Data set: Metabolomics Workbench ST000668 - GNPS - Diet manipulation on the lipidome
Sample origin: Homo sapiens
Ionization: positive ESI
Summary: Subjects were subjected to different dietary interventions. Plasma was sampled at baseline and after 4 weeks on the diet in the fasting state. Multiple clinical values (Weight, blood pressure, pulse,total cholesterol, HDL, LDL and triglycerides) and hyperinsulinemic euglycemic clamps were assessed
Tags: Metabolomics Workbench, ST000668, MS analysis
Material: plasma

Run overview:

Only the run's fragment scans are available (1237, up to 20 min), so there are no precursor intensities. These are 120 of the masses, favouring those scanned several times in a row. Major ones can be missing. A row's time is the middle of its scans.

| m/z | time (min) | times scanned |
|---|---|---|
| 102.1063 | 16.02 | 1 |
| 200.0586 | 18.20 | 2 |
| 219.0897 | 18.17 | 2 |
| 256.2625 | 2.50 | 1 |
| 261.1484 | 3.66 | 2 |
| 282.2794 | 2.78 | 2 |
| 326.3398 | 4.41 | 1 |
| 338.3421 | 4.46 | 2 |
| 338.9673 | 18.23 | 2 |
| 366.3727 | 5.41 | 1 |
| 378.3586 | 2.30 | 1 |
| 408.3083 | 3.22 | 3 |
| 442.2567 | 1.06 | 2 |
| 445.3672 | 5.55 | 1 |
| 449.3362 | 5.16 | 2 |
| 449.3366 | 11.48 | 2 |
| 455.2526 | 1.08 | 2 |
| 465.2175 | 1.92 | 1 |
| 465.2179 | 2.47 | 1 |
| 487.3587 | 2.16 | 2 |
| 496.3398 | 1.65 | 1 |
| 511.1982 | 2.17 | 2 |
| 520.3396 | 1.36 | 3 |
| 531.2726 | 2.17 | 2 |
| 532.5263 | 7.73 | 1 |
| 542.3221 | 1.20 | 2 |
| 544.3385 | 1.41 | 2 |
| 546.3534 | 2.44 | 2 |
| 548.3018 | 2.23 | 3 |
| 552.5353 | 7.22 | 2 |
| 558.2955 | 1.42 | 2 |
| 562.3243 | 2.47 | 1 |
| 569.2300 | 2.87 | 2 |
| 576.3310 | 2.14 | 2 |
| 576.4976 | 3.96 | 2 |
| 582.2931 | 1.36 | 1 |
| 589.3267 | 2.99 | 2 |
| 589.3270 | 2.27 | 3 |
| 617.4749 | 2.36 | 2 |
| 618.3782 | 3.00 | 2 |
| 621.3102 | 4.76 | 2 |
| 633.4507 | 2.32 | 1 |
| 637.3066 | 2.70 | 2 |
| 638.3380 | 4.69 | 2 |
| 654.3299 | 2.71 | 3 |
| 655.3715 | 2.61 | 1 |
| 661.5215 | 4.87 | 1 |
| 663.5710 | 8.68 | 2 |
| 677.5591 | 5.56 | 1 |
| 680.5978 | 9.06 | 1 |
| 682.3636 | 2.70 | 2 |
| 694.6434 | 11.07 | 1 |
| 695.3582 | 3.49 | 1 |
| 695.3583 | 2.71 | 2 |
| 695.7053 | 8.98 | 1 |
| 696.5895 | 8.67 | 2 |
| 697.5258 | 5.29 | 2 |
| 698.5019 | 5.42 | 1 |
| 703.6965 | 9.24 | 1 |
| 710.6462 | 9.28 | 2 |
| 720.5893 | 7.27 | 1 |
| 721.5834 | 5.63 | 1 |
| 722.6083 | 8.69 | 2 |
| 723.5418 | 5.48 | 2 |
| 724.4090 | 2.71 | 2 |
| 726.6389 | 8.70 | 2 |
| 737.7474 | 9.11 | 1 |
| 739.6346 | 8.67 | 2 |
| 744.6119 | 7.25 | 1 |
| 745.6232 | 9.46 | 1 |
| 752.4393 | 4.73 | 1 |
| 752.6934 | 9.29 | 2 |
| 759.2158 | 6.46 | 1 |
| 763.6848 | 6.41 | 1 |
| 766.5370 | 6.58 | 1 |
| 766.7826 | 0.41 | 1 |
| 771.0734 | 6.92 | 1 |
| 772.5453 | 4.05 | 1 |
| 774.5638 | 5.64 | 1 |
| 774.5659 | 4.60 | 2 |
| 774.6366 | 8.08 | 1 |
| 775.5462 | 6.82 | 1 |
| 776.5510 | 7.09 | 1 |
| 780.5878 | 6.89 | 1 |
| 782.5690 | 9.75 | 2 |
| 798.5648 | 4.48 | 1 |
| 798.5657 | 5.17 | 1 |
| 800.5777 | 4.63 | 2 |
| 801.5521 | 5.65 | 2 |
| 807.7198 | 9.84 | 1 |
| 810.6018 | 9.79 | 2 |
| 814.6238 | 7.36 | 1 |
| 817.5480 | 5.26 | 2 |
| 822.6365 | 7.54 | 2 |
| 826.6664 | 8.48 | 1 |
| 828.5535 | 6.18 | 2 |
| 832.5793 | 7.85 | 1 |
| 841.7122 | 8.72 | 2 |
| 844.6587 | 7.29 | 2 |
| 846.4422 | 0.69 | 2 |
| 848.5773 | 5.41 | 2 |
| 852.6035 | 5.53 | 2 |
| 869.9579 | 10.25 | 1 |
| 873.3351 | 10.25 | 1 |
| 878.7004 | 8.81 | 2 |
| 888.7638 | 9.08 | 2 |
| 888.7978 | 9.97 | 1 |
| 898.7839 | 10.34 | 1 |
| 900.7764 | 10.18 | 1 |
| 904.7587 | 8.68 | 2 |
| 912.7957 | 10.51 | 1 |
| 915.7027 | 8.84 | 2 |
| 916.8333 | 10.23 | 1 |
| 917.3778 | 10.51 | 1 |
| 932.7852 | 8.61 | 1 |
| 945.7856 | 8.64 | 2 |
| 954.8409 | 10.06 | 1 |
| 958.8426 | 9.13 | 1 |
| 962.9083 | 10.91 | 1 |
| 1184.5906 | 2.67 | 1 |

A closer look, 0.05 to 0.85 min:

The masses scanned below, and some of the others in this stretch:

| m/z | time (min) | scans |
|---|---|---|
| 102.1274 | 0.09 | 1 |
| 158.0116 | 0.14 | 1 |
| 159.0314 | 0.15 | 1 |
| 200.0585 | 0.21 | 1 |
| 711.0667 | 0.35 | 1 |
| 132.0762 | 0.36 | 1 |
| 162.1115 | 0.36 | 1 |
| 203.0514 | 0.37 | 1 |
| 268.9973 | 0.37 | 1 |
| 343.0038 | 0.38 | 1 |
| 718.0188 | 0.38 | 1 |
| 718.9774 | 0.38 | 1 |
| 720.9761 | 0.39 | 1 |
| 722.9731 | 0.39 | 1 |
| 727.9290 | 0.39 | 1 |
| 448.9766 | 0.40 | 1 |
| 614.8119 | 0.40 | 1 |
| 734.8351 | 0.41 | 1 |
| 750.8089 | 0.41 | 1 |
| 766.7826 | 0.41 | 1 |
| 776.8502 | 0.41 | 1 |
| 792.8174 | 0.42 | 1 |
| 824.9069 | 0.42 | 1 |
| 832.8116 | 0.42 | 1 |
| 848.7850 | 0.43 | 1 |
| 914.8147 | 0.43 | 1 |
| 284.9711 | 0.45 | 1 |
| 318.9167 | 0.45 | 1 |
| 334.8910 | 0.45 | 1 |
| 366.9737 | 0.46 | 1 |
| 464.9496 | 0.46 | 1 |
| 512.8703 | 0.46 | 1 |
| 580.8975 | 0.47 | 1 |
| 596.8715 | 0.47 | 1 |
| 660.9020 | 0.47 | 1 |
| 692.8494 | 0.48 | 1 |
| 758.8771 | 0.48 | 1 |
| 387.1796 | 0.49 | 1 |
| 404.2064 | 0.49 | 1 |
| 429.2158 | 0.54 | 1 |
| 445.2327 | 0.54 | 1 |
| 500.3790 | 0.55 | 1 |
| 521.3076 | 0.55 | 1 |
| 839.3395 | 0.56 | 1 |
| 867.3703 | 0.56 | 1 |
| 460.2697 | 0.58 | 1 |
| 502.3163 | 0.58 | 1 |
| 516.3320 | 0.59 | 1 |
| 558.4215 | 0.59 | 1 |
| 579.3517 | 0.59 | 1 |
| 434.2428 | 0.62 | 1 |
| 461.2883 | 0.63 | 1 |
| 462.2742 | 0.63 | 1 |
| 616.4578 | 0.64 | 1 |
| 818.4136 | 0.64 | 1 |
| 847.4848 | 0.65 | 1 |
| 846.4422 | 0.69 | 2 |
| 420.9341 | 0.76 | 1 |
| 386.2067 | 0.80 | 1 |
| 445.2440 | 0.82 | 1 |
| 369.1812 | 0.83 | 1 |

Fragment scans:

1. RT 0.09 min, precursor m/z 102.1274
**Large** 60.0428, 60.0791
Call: Best ion formula, uncertain: C6H16N+. Much of the strong signal is not assigned to this ion.

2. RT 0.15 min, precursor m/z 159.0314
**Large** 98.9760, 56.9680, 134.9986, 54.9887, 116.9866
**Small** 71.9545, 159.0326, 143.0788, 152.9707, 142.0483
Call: Likely inorganic or metal-containing ion.

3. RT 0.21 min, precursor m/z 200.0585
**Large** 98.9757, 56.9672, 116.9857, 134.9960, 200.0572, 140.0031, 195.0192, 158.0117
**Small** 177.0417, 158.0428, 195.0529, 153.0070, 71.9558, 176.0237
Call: Reads as calcium adduct ion (CaC7H14NO3+).

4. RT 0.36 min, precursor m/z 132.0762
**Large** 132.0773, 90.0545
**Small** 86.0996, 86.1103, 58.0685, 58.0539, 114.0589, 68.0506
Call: The ion is C4H10N3O2+. A better scan would help confirm this.

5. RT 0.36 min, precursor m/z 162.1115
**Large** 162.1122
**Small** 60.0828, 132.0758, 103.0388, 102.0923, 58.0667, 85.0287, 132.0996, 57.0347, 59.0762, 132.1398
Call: The ion is C7H16NO3+.

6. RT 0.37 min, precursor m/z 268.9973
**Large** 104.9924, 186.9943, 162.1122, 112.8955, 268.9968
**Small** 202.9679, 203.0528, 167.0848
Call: Reads as salt cluster ion (C6H9O6Na4+).

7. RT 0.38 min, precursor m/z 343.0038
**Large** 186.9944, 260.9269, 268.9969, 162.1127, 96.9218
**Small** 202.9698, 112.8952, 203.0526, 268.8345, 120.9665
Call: Likely inorganic or metal-containing ion. A better scan would help confirm this.

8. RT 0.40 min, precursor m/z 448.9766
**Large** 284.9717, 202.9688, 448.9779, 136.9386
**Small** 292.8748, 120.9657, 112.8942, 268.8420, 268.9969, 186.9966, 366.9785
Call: Likely inorganic or metal-containing ion.

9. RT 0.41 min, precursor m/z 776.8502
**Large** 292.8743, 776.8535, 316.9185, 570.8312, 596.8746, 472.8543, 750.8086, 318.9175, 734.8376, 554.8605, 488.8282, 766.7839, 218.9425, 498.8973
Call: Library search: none. No confident formula. Losses from the precursor: C2H2O to 734.8376.

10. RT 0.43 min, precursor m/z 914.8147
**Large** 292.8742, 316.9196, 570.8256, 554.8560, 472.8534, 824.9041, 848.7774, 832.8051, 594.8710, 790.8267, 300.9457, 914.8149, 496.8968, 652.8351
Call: Best ion formula, uncertain: C58H108NO6+. Much of the strong signal is not assigned to this ion.

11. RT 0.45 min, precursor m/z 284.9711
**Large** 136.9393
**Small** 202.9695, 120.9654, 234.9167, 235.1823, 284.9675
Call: Likely inorganic or metal-containing ion.

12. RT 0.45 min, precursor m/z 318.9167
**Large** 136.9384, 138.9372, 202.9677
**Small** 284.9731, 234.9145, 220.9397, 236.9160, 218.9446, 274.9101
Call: Likely inorganic or metal-containing ion.

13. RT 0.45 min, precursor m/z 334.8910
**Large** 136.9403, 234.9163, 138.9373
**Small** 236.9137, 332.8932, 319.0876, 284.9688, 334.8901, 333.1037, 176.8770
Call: Likely inorganic or metal-containing ion.

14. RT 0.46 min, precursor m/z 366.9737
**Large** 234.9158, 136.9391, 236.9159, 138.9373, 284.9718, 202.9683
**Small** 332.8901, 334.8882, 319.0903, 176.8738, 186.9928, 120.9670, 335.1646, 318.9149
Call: Likely inorganic or metal-containing ion.

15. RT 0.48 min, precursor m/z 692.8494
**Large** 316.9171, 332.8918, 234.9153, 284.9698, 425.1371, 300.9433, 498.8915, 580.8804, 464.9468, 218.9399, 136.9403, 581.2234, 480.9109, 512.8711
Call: Likely inorganic or metal-containing ion. A better scan would help confirm this.

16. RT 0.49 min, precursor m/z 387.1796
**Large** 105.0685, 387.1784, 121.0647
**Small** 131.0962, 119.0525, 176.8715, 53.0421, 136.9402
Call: The ion is C22H27O6+. A better scan would help confirm this.

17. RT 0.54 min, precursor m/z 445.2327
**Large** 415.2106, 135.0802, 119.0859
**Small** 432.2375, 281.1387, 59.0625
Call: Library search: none. Formula candidates: C24H33N2O6+ 0.19. Fragments with one fitting formula: 119.0859 C9H11+.

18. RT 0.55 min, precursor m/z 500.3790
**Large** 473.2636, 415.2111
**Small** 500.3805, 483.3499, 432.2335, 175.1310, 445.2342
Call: Best ion formula, uncertain: C24H54NO9+. Much of the strong signal is not assigned to this ion.

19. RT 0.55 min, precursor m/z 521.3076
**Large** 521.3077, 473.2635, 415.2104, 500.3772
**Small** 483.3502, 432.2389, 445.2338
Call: Best ion formula, uncertain: C24H50KO9+. A better scan would help confirm this. Much of the strong signal is not assigned to this ion.

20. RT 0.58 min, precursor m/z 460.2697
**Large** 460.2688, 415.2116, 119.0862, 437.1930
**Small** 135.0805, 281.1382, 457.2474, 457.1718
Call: Best ion formula, uncertain: C26H38NO6+.

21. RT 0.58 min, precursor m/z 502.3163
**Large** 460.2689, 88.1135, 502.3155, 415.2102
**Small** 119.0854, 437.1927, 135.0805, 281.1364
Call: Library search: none. No confident formula. Losses from the precursor: C3H6 to 460.2689. Fragments with one fitting formula: 119.0854 C9H11+.

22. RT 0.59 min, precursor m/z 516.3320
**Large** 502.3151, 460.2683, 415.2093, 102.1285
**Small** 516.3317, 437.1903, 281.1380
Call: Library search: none. Formula candidates: C30H46NO6+ 0.63. Losses from the precursor: C4H8 to 460.2683. Fragments with one fitting formula: 102.1285 C6H16N+.

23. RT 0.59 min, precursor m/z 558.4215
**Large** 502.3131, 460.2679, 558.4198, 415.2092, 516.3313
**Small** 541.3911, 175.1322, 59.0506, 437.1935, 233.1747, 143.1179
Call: Fragment formulas: 541.3911 C27H57O10+, 233.1747 C12H25O4+, 175.1322 C9H19O3+. Best ion formula, uncertain: C27H60NO10+. Much of the strong signal is not assigned to this ion.

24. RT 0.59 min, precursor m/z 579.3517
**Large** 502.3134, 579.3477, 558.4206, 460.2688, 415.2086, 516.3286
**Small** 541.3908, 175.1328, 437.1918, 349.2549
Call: Best ion formula, uncertain: C27H56KO10+. This ion alone may not settle the call.

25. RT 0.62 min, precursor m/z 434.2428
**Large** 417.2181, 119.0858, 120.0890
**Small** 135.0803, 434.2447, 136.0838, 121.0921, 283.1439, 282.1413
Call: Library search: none. Formula candidates: C26H32N3O3+ 0.79. If right, neutral C26H31N3O3, [M+H]+. Losses from the precursor: NH3 to 417.2181. Fragments with one fitting formula: 119.0858 C9H11+.

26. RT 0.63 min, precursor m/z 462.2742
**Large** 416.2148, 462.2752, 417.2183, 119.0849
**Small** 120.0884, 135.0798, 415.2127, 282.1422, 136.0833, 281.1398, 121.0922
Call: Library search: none. No confident formula. Losses from the precursor: C2H7N to 417.2183. Fragments with one fitting formula: 119.0849 C9H11+.

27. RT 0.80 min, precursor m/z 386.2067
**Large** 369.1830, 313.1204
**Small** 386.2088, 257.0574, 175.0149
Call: Best ion formula, uncertain: C19H33NO5P+.

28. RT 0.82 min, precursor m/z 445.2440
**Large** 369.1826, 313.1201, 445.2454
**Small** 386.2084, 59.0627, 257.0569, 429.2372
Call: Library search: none. Formula candidates: C23H33N4O5+ 0.10.

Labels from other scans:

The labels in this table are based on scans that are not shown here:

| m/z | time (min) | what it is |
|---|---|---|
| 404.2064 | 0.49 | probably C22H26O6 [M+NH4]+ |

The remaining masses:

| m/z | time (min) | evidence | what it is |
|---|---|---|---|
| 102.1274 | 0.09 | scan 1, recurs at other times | tentatively C6H16N+ (the spectrum may be mixed) (perhaps background, or a peak's tail) |
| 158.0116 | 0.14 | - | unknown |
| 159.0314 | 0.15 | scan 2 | probably an inorganic or metal-containing ion |
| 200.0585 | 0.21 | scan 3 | probably a calcium adduct ion |
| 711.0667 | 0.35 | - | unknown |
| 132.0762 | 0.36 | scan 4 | probably C4H10N3O2+ |
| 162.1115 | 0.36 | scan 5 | probably C7H16NO3+ |
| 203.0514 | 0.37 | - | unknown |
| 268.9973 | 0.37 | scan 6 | probably a salt cluster ion |
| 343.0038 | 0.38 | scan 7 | probably an inorganic or metal-containing ion |
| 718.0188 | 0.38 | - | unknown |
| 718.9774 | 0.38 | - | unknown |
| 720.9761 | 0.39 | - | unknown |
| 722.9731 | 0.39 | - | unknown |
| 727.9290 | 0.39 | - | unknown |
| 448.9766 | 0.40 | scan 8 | probably an inorganic or metal-containing ion |
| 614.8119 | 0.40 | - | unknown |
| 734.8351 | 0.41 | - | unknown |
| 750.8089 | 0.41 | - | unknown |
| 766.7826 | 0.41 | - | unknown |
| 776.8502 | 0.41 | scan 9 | unknown |
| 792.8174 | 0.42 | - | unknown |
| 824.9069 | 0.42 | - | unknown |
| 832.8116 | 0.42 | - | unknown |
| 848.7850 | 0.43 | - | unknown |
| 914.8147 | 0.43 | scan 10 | tentatively C58H108NO6+ (the spectrum may be mixed) |
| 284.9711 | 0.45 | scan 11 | probably an inorganic or metal-containing ion |
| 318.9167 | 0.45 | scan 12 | probably an inorganic or metal-containing ion |
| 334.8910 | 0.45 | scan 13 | probably an inorganic or metal-containing ion |
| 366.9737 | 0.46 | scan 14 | probably an inorganic or metal-containing ion |
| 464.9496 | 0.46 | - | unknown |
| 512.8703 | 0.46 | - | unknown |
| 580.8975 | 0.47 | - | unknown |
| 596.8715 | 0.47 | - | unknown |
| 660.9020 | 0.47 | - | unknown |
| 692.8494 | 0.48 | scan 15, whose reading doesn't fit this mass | unknown |
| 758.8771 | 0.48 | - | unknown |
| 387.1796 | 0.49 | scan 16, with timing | probably [M+H]+ of the molecule that gives 404.2064 (C22H26O6) |
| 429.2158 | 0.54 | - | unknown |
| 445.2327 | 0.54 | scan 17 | unknown |
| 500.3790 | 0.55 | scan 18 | tentatively C24H54NO9+ (the spectrum may be mixed) |
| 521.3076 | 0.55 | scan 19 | tentatively C24H50KO9+ (the spectrum may be mixed) |
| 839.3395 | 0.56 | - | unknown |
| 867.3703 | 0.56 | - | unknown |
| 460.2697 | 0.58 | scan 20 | tentatively C26H38NO6+ |
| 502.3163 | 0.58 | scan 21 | unknown |
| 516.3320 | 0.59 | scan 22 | unknown |
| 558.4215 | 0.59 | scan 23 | tentatively C27H60NO10+ (the spectrum may be mixed) |
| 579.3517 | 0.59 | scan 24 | tentatively C27H56KO10+ |
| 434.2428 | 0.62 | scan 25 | unknown |
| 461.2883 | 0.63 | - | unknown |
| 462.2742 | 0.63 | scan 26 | unknown |
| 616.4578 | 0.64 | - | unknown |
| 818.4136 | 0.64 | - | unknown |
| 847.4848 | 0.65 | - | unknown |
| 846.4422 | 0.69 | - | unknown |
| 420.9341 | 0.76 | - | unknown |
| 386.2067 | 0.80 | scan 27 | tentatively C19H33NO5P+ |
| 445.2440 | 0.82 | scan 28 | unknown |
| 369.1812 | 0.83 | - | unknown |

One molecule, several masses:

- At 0.49 min, 2 masses probably come from one molecule, C22H26O6: 404.2064 [M+NH4]+ and 387.1796 [M+H]+.